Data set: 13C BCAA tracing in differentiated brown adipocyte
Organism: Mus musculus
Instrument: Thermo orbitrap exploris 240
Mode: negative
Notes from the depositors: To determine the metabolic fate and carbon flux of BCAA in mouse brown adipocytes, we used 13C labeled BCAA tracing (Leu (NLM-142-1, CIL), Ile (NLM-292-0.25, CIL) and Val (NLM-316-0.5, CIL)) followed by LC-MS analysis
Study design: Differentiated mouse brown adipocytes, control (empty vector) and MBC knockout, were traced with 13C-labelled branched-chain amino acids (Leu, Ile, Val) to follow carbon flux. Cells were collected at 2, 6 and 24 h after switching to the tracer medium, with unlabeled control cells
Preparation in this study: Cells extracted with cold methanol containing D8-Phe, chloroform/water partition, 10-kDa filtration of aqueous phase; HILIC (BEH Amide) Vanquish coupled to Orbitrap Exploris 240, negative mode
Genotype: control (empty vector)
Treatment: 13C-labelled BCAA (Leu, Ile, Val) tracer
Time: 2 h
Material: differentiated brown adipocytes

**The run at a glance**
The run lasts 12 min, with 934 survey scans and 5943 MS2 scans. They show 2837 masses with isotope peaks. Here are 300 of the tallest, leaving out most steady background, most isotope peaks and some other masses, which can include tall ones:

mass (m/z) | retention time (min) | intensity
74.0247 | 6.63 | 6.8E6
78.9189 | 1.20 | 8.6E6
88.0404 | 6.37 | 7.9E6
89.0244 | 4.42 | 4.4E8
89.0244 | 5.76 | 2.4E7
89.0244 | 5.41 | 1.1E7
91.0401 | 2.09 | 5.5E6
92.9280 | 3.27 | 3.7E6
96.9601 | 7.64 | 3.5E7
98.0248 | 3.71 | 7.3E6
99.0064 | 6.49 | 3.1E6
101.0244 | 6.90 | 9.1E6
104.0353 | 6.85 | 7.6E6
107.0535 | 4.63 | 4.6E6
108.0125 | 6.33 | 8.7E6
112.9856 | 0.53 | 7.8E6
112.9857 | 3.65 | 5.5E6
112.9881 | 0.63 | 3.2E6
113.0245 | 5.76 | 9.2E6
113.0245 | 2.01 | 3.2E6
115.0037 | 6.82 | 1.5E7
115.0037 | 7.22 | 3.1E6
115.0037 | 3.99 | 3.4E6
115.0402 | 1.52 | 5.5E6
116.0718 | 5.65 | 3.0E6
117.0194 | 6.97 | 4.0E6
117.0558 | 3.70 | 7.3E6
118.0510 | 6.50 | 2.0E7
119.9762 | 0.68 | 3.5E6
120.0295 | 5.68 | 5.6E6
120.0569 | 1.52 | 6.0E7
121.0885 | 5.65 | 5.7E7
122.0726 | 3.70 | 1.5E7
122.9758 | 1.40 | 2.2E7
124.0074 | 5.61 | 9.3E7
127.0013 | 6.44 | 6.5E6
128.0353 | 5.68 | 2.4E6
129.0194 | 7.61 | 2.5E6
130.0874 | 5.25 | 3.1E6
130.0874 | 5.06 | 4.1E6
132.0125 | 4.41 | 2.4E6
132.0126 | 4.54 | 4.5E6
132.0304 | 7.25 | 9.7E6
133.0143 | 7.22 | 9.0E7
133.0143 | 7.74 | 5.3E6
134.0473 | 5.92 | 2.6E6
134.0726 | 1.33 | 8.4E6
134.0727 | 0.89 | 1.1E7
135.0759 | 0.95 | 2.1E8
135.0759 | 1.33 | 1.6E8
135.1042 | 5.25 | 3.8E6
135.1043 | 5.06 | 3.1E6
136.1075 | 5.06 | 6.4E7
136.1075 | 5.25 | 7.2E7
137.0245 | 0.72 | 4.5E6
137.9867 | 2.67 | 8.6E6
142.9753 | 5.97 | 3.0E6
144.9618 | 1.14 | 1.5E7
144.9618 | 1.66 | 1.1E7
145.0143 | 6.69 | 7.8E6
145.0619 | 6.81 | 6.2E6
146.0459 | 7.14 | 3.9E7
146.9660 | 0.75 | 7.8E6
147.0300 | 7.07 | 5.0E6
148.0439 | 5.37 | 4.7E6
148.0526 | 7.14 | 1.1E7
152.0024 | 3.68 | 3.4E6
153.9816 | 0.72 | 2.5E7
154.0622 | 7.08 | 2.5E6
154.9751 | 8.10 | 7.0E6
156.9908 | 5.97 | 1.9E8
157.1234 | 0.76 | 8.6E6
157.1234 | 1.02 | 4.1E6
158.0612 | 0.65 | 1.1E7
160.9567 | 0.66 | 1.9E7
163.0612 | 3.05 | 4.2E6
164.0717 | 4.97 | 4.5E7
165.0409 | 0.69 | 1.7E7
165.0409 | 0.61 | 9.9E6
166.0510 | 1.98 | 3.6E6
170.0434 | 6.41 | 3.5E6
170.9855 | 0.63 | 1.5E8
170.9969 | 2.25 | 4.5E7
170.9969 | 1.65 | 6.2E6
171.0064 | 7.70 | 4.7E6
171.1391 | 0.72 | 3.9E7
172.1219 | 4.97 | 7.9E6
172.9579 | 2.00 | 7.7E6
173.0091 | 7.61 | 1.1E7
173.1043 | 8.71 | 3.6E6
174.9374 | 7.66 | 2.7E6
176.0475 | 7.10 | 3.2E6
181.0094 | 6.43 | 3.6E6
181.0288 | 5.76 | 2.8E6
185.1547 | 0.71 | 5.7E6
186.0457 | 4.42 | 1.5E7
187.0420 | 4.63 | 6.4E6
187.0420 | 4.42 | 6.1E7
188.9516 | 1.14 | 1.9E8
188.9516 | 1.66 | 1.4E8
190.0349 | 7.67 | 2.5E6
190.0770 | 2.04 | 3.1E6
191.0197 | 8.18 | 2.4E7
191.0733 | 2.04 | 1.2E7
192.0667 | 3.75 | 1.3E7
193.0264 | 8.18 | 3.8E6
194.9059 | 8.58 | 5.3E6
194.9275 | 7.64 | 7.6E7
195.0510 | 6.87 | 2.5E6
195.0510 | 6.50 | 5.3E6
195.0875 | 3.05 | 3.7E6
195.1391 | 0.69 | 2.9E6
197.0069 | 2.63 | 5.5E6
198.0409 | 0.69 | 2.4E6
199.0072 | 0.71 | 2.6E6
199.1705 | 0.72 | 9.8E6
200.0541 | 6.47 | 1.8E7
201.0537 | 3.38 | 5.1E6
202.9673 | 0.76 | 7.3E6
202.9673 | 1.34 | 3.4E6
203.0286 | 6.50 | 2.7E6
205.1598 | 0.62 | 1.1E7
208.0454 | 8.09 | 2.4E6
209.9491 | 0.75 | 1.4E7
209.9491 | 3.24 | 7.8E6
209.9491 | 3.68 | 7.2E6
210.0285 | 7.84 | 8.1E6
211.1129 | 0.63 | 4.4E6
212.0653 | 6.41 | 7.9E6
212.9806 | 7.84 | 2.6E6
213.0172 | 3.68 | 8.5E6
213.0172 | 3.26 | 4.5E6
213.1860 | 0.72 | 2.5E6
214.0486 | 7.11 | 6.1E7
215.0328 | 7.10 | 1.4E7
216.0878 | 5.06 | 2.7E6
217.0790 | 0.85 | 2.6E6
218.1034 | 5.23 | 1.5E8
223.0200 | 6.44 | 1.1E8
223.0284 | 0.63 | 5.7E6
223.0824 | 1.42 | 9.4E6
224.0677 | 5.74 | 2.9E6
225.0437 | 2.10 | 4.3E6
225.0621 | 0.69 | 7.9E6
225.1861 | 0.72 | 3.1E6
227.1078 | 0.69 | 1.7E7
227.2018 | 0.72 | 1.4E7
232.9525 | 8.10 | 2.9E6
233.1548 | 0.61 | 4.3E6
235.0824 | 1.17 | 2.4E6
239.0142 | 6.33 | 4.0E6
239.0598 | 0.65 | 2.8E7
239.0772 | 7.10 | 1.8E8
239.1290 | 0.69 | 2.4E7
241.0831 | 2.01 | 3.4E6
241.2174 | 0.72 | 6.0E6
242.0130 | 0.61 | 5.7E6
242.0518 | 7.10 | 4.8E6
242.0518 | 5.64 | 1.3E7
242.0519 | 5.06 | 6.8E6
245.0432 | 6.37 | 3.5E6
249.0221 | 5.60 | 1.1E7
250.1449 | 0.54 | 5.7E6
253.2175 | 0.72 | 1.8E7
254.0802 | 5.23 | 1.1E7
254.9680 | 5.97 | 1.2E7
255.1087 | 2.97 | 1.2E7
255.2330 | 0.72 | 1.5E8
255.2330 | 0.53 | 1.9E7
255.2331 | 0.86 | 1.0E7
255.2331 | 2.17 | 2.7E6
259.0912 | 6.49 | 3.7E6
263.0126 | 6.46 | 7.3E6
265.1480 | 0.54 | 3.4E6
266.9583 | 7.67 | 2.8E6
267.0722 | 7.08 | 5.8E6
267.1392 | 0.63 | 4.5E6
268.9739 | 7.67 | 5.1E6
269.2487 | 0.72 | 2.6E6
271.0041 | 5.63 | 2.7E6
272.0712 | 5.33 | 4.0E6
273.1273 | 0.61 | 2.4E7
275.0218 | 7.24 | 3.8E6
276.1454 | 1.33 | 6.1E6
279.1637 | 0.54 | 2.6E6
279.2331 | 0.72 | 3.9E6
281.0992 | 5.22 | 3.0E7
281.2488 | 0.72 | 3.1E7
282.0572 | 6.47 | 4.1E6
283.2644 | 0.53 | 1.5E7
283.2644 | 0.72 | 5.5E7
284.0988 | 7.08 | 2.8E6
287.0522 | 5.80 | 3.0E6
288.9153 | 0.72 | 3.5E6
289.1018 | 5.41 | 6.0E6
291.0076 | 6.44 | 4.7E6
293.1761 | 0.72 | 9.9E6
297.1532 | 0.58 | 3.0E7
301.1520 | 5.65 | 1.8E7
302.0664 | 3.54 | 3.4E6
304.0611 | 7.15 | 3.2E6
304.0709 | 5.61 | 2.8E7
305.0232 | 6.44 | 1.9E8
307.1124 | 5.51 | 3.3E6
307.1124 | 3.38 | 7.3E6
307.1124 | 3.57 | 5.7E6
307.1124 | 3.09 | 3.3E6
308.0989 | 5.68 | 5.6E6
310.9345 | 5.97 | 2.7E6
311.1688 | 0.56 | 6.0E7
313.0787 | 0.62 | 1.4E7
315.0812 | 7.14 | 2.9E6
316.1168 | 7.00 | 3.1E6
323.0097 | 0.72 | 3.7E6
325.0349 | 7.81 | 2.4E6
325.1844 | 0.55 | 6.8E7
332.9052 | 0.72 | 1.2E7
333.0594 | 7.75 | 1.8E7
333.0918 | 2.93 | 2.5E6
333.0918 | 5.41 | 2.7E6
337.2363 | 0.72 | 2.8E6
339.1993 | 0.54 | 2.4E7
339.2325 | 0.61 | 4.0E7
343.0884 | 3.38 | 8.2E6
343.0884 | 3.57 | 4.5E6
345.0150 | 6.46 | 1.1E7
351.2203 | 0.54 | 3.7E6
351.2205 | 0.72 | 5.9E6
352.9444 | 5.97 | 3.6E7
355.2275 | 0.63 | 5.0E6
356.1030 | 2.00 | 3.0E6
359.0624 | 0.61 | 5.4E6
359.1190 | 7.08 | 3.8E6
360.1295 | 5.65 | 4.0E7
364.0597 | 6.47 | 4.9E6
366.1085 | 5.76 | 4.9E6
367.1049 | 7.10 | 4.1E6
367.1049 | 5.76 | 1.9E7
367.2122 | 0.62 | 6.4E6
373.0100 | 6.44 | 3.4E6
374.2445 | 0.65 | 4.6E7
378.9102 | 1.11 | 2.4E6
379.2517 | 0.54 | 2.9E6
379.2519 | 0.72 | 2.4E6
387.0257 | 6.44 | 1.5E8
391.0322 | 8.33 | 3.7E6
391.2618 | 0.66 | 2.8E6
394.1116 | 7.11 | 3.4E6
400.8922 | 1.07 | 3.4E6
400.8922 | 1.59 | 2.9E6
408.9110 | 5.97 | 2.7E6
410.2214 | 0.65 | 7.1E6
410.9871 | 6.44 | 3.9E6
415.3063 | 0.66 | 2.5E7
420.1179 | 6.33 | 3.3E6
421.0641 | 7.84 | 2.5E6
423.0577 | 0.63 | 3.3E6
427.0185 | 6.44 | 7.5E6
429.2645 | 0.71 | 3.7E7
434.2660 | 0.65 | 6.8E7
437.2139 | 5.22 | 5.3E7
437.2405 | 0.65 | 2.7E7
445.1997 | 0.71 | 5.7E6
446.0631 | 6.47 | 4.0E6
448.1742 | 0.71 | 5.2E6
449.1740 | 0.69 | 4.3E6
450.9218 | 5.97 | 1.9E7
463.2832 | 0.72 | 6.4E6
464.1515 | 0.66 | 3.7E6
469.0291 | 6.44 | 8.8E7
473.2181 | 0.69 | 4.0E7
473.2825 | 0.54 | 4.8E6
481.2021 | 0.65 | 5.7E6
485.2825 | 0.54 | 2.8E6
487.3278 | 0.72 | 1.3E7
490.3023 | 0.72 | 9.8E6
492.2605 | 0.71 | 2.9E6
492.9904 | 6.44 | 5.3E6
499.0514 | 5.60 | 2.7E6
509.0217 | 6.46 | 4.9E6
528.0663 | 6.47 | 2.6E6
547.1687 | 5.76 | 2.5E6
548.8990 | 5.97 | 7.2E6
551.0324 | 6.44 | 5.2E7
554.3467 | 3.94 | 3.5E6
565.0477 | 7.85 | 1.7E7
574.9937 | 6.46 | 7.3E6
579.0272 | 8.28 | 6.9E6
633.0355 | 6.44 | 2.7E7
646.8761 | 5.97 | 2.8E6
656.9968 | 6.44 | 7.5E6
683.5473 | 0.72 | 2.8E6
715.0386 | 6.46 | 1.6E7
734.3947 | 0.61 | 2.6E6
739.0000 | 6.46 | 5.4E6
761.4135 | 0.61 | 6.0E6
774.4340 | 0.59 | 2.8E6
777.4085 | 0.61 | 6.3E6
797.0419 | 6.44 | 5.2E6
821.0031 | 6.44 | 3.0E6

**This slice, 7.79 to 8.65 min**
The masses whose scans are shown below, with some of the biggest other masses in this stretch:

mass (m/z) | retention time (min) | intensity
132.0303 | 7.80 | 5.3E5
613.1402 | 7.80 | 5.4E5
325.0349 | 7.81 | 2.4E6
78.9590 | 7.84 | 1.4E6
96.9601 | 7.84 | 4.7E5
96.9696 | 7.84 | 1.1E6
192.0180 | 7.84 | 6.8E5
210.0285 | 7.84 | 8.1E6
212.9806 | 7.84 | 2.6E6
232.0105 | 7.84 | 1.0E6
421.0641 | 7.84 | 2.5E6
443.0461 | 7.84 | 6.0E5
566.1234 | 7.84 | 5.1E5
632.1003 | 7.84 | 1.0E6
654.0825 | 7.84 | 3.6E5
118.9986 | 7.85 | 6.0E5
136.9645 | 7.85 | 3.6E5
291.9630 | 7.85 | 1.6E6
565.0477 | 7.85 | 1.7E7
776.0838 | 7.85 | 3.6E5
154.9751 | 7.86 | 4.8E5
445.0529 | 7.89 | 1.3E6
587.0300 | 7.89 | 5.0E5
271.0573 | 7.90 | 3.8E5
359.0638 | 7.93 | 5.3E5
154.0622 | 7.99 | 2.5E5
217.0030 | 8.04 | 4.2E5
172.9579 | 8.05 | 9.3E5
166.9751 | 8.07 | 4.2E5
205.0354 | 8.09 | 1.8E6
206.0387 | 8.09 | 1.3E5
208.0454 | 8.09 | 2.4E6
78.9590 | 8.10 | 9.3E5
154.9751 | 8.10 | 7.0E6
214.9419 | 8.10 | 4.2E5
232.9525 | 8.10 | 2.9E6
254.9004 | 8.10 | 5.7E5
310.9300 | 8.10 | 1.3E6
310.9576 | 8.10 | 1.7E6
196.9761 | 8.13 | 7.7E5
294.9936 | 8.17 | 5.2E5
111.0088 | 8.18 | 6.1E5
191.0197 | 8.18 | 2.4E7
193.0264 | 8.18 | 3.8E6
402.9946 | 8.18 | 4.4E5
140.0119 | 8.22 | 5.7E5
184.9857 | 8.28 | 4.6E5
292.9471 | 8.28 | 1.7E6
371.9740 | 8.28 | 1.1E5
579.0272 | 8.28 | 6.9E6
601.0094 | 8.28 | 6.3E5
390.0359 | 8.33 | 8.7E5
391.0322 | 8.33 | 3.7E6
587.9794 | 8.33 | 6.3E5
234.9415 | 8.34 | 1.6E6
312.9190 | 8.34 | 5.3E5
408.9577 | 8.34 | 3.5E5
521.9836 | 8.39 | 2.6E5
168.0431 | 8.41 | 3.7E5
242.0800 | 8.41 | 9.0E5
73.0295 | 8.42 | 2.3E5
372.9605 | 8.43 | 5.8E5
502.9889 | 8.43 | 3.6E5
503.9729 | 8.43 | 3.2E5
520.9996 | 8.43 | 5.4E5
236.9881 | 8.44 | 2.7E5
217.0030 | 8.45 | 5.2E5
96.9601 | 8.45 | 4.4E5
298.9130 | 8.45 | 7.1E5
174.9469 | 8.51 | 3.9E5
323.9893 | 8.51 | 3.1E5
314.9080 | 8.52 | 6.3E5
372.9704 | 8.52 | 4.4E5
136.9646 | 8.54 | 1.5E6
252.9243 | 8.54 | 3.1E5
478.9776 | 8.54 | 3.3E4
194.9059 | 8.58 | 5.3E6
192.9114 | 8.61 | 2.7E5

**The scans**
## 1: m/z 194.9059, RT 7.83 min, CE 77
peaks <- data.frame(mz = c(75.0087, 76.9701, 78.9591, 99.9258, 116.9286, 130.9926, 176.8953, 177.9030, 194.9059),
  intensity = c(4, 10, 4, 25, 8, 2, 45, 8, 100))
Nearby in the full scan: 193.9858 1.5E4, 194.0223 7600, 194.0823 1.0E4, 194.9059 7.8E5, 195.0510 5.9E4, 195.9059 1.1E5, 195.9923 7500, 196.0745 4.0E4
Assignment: Reads as inorganic or metal-containing ion. Confidence 0.80.

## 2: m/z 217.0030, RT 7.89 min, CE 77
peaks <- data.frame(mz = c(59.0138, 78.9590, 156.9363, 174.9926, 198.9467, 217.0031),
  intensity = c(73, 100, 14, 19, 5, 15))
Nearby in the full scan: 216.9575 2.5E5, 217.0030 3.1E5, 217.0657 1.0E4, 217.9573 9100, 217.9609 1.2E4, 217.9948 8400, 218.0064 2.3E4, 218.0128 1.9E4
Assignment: Mass differences fit C2H2O to 174.9926. Fragments with one fitting formula: 59.0138 C2H3O2-. No formula scored well. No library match.

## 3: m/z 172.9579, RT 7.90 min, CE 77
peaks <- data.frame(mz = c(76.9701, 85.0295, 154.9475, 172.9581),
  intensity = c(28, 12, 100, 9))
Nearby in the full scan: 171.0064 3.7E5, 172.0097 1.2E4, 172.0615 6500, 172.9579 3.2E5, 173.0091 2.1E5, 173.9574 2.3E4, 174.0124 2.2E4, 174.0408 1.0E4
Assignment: Reads as inorganic or metal-containing ion. Confidence 0.80.

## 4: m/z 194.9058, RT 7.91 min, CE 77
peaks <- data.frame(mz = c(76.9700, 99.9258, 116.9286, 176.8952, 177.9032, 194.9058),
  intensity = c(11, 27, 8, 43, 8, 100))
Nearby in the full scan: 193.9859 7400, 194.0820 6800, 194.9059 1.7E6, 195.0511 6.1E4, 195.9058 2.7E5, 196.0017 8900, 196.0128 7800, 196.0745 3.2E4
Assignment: Reads as inorganic or metal-containing ion. Confidence 0.80.

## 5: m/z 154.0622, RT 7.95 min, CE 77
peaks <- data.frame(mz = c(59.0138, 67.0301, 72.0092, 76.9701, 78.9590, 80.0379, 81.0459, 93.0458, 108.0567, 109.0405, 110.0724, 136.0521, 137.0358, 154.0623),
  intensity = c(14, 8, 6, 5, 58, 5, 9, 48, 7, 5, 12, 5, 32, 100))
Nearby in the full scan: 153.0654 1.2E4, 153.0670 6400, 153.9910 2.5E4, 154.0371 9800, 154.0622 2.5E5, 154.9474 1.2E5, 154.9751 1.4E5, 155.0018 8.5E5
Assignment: The ion is C6H8N3O2-. Confidence 1.00. Likely class: Carboxylic acids and derivatives.
Peak assignments: 59.0138: C2H3O2- (loss of C4H5N3); 67.0301: C3H3N2- (loss of C3H5NO2); 72.0092: C2H2NO2- (loss of C4H6N2); 81.0459: C4H5N2- (loss of C2H3NO2); 93.0458: C5H5N2- (loss of CH3NO2); 108.0567: C5H6N3- (loss of CH2O2); 109.0405: C5H5N2O- (loss of CH3NO); 110.0724: C5H8N3- (loss of CO2); 136.0521: C6H6N3O- (loss of H2O); 137.0358: C6H5N2O2- (loss of NH3); 154.0623: C6H8N3O2- (precursor)

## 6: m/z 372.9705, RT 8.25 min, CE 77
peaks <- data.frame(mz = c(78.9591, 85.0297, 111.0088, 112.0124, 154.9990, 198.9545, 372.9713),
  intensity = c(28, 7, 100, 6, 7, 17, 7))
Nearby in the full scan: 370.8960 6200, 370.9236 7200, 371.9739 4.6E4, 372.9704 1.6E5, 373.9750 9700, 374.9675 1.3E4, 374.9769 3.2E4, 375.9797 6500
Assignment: Fragments with one fitting formula: 111.0088 C5H3O3-, 85.0297 C4H5O2-. No formula scored well. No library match.

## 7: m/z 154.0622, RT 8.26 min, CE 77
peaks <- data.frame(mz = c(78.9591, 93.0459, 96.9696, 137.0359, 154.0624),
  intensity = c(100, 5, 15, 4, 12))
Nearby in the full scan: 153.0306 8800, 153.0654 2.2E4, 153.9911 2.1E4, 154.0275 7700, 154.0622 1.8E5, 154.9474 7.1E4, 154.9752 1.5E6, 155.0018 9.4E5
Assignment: The ion is C6H8N3O2-. This scan alone may not settle the call. Much of the strong signal is not assigned to this ion.

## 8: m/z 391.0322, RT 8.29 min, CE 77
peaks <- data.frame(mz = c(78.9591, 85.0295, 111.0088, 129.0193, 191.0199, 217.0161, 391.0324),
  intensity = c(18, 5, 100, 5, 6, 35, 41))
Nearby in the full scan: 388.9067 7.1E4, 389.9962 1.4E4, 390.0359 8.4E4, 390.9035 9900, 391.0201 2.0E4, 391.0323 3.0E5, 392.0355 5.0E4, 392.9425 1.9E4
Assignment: Fragments with one fitting formula: 129.0193 C5H5O4-, 111.0088 C5H3O3-, 85.0295 C4H5O2-. No formula scored well. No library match.

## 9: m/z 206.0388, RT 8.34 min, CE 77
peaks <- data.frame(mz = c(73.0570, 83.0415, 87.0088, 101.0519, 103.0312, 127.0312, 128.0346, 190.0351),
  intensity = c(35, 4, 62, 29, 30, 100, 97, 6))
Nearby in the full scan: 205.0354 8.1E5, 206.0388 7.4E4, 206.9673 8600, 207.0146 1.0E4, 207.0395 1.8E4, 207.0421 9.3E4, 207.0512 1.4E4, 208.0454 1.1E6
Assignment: The ion is C7H9O7-. What was isolated is the M+1 isotope of that ion.

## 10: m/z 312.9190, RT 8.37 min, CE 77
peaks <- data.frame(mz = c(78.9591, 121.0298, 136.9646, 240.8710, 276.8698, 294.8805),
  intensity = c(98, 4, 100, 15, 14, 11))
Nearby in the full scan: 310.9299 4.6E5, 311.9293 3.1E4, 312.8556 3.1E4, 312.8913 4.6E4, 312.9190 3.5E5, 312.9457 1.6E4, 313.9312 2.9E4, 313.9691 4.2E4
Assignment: Reads as inorganic or metal-containing ion. Confidence 0.80.

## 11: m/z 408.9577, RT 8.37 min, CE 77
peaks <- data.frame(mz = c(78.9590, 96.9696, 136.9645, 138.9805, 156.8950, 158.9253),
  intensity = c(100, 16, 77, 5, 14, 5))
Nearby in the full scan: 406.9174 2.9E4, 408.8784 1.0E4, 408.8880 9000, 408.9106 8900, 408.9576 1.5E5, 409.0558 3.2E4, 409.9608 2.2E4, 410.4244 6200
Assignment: Reads as inorganic or metal-containing ion. Confidence 0.80.

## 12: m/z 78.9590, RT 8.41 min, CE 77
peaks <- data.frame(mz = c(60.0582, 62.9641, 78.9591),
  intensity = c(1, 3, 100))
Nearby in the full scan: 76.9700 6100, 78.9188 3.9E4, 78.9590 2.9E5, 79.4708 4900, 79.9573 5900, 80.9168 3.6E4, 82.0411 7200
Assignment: Reads as inorganic or metal-containing ion. This scan alone may not settle the call. Confidence 0.78.

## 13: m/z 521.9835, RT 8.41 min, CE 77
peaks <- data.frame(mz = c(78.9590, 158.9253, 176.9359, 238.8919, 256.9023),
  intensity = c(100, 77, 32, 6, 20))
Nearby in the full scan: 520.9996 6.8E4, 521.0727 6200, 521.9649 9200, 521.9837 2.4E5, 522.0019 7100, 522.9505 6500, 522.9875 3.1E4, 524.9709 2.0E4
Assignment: Ion C10H15N5O14P3-, likely [M-H]- of C10H16N5O14P3; structure open. Much of the strong signal is not assigned to this ion.

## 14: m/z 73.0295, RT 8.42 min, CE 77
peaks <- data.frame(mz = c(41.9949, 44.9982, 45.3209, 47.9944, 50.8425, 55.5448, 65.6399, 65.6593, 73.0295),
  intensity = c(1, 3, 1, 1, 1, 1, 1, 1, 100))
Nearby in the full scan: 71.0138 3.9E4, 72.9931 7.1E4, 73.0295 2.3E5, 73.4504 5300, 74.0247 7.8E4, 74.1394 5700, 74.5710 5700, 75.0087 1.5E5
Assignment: The ion is C3H5O2-.

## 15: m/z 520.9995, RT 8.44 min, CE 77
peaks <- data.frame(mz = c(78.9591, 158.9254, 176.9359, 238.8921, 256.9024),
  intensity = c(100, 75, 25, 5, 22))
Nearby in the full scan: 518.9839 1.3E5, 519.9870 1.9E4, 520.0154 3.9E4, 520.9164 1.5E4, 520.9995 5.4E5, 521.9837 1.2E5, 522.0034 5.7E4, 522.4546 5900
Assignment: Ion C10H16N6O13P3-, likely [M-H]- of C10H17N6O13P3; structure open. Much of the strong signal is not assigned to this ion.

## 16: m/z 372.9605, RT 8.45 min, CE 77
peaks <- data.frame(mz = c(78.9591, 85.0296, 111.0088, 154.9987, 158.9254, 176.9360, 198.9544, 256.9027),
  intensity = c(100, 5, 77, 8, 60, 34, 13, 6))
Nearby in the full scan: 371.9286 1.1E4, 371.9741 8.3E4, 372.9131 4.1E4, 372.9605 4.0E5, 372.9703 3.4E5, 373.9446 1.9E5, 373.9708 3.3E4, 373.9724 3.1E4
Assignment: Reads as inorganic or metal-containing ion. Confidence 0.80.

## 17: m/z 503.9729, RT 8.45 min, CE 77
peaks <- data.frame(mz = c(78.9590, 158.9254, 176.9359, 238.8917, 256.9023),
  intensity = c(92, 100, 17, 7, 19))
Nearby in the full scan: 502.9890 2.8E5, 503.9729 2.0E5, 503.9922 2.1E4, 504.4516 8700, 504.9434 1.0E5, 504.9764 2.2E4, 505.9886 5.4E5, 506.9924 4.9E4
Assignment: Ion C10H13N5O13P3-, likely [M-H]- of C10H14N5O13P3; structure open. Much of the strong signal is not assigned to this ion.

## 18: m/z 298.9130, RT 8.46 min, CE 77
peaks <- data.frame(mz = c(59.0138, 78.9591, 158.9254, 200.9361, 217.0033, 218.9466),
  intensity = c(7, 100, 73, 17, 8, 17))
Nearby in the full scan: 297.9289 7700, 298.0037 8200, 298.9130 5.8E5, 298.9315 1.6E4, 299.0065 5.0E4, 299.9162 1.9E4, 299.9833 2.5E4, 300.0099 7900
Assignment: Mass differences fit HPO3 to 218.9466, H3PO4 to 200.9361. Fragments with one fitting formula: 59.0138 C2H3O2-. No formula scored well. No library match.

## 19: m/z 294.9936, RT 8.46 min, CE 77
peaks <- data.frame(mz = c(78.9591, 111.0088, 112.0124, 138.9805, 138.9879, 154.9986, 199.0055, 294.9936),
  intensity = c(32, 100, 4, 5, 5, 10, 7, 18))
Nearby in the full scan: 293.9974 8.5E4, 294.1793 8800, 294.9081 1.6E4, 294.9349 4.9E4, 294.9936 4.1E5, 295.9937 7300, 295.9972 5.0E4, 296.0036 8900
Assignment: Fragments with one fitting formula: 111.0088 C5H3O3-. Tentative formulas, best first: C12H9O5P2-, score 0.09. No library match.

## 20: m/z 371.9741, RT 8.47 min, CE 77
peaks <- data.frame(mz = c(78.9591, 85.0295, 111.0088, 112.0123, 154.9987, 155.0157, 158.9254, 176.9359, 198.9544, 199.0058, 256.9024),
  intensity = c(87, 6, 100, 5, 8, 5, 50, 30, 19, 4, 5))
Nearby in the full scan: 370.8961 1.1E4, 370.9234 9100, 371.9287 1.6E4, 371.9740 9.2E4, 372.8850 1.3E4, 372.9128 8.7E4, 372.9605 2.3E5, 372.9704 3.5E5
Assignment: Fragments with one fitting formula: 111.0088 C5H3O3-, 85.0295 C4H5O2-. No formula scored well. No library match.

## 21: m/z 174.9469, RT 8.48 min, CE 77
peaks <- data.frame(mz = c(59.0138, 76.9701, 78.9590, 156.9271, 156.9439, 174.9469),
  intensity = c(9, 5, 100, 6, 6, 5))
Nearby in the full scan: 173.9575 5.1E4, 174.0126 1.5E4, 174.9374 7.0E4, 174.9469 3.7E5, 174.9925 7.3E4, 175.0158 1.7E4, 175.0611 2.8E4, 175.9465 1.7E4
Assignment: Reads as inorganic or metal-containing ion. Confidence 0.80.

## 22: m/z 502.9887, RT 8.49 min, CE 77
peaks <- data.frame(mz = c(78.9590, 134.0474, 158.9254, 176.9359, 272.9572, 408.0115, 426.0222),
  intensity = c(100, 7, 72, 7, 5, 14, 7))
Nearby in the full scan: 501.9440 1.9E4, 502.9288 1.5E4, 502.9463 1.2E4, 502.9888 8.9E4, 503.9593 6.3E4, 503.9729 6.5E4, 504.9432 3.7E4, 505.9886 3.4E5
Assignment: Best ion formula, uncertain: C10H14N6O12P3-. Confidence 0.66.
Peak assignments: 78.9590: O3P-; 134.0474: C5H4N5-; 272.9572: C5H7O9P2-; 408.0115: C10H12N5O9P2- (loss of H2NO3P)

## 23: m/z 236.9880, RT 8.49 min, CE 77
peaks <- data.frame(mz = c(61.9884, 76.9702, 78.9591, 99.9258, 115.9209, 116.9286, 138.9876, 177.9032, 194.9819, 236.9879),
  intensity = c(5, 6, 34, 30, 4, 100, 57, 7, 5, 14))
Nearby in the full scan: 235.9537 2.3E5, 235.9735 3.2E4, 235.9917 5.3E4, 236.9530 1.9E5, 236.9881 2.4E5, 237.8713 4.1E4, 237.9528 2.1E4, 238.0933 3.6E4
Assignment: Reads as inorganic or metal-containing ion. Confidence 0.80. The spectrum may be mixed.

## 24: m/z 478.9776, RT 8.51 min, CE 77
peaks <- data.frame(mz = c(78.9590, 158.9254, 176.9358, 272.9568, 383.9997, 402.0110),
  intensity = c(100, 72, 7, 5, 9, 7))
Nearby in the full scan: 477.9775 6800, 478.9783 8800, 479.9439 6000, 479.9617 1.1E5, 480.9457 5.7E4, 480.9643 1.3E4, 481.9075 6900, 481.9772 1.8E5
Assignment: Tentative formulas, best first: C10H14ClN4O12P2-, score 0.09. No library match.

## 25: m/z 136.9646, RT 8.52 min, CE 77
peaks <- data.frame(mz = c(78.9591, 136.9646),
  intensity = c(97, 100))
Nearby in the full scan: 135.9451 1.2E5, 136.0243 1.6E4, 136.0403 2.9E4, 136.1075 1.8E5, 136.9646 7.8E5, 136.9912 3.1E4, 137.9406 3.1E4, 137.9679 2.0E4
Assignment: Best ion formula, uncertain: C2H2O5P-. Confidence 0.72.
Chance of each structure for C2H3O5P [M-H]-: O=C1COP(=O)(O)O1 (in silico) (0.11); something else (0.89)
Peak assignments: 78.9591: O3P- (loss of C2H2O2); 136.9646: C2H2O5P- (precursor)

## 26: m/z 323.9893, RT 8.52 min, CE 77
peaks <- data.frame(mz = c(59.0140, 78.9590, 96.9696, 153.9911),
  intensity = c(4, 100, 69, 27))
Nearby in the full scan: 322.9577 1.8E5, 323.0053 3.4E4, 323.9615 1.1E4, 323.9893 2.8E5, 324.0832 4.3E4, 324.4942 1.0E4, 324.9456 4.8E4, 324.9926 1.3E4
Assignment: Reads as inorganic or metal-containing ion. Confidence 0.80.

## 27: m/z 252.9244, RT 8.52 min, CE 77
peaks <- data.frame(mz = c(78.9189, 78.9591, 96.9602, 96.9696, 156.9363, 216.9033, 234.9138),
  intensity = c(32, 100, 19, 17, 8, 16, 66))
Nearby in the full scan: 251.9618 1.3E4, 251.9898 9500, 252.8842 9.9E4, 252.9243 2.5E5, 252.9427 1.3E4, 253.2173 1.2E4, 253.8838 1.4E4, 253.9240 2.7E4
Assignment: Reads as inorganic or metal-containing ion. Confidence 0.80.

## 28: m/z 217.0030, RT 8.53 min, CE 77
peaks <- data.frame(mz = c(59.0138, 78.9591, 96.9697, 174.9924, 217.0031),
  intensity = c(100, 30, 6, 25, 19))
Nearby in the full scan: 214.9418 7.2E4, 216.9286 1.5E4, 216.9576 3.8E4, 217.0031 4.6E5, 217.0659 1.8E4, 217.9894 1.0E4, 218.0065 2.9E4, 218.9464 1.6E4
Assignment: Mass differences fit C2H2O to 174.9924. Fragments with one fitting formula: 59.0138 C2H3O2-. Tentative formulas, best first: C4H11O6P2-, score 0.26. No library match.

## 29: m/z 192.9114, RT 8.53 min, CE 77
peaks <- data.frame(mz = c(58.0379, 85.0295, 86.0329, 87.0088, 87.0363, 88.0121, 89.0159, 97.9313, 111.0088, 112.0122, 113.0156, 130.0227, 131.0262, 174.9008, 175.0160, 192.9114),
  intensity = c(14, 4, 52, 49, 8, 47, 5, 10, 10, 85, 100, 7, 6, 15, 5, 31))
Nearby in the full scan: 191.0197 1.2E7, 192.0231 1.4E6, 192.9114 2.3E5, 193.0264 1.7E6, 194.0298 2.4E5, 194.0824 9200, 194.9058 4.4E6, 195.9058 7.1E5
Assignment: Reads as inorganic or metal-containing ion. This scan alone may not settle the call. Confidence 0.78. The spectrum may be mixed.

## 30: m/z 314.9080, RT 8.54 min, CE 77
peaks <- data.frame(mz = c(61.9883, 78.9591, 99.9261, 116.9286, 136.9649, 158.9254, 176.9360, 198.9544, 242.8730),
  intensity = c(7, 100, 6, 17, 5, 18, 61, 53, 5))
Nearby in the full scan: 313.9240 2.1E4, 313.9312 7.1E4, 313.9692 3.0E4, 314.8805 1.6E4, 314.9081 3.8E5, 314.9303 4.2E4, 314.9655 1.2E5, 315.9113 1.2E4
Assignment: Reads as inorganic or metal-containing ion. Confidence 0.80.

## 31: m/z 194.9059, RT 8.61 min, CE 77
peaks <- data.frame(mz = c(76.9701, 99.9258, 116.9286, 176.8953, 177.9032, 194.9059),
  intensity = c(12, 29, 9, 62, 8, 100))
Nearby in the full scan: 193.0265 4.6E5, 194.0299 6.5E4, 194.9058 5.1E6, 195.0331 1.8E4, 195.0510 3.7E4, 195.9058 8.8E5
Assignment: Reads as inorganic or metal-containing ion. Confidence 0.80.

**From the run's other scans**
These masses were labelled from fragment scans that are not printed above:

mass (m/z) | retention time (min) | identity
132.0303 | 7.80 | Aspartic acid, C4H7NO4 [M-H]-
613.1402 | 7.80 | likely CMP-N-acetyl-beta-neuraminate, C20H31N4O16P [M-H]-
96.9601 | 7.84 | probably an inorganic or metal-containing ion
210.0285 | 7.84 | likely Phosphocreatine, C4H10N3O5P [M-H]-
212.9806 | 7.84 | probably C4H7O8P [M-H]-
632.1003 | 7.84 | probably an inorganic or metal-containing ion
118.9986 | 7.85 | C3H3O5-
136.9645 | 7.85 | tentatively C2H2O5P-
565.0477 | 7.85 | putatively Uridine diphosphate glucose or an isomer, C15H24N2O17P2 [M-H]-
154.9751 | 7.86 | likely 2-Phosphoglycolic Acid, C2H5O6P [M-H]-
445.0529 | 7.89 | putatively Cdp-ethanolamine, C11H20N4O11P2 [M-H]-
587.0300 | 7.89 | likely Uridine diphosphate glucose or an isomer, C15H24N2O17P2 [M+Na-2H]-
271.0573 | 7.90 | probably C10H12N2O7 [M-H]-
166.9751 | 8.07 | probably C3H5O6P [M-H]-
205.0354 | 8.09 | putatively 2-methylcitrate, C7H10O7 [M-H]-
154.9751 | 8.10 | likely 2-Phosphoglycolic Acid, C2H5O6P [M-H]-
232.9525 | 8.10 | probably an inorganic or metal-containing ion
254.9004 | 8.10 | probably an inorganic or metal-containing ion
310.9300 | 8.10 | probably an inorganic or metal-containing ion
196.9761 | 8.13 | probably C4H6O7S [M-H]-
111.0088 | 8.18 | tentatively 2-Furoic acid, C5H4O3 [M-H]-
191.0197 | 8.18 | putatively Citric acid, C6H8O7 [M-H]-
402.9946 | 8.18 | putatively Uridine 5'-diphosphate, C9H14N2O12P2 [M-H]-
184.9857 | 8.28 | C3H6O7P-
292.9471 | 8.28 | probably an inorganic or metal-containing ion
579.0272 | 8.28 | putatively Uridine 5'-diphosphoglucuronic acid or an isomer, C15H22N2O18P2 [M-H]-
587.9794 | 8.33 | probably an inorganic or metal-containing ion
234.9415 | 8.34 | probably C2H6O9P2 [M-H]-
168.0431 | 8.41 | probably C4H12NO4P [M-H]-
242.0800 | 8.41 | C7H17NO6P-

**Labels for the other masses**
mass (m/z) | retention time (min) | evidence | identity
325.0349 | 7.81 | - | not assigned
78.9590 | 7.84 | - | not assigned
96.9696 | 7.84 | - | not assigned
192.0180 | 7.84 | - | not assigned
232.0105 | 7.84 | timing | probably [M+Na-2H]- of the molecule that gives 210.0285 (likely Phosphocreatine)
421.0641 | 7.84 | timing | probably [2M-H]- of the molecule that gives 210.0285 (likely Phosphocreatine)
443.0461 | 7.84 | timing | probably [2M+Na-2H]- of the molecule that gives 210.0285 (likely Phosphocreatine)
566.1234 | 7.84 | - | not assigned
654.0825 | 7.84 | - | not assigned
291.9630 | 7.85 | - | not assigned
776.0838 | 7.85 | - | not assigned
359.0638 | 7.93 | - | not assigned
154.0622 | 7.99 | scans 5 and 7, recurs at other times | C6H8N3O2- (perhaps background, or a peak's tail)
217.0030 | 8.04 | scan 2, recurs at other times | not assigned (perhaps background, or a peak's tail)
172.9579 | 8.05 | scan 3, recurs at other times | probably an inorganic or metal-containing ion (perhaps background, or a peak's tail)
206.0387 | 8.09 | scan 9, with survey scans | probably an isotope peak of 205.0354
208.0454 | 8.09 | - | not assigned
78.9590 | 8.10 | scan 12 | probably an inorganic or metal-containing ion
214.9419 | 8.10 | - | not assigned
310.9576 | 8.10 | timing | probably [2M-H]- of the molecule that gives 154.9751 (likely 2-Phosphoglycolic Acid)
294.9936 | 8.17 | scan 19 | not assigned
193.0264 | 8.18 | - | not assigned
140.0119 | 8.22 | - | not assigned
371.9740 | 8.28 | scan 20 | not assigned
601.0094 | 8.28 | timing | probably [M+Na-2H]- of the molecule that gives 579.0272 (putatively Uridine 5'-diphosphoglucuronic acid or an isomer)
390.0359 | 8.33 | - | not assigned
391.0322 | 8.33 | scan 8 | not assigned
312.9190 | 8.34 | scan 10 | probably an inorganic or metal-containing ion
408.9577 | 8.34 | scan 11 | probably an inorganic or metal-containing ion
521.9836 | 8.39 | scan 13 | probably C10H16N5O14P3 [M-H]- (the spectrum may be mixed)
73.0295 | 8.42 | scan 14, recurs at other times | probably C3H5O2- (perhaps background, or a peak's tail)
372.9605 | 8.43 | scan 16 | probably an inorganic or metal-containing ion
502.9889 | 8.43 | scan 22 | tentatively C10H14N6O12P3-
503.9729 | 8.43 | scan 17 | probably C10H14N5O13P3 [M-H]- (the spectrum may be mixed)
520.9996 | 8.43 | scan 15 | probably C10H17N6O13P3 [M-H]- (the spectrum may be mixed)
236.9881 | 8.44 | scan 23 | probably an inorganic or metal-containing ion
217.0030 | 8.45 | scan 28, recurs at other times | not assigned (perhaps background, or a peak's tail)
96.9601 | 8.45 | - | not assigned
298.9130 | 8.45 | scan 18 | not assigned
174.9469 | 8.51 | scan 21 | probably an inorganic or metal-containing ion
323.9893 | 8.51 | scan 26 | probably an inorganic or metal-containing ion
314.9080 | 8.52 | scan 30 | probably an inorganic or metal-containing ion
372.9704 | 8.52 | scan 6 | not assigned
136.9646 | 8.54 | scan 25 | tentatively C2H2O5P-
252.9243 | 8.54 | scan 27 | probably an inorganic or metal-containing ion
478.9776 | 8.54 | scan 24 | not assigned
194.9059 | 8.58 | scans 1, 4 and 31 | probably an inorganic or metal-containing ion
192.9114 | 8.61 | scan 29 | probably an inorganic or metal-containing ion

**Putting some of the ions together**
- At 7.84 min, 4 masses probably come from one molecule, likely Phosphocreatine (C4H10N3O5P): 210.0285 [M-H]-, 232.0105 [M+Na-2H]-, 421.0641 [2M-H]- and 443.0461 [2M+Na-2H]-.
- At 8.10 min, 2 masses probably come from one molecule, likely 2-Phosphoglycolic Acid (C2H5O6P): 154.9751 [M-H]- and 310.9576 [2M-H]-.
- At 8.28 min, 2 masses probably come from one molecule, putatively Uridine 5'-diphosphoglucuronic acid or an isomer (C15H22N2O18P2): 579.0272 [M-H]- and 601.0094 [M+Na-2H]-.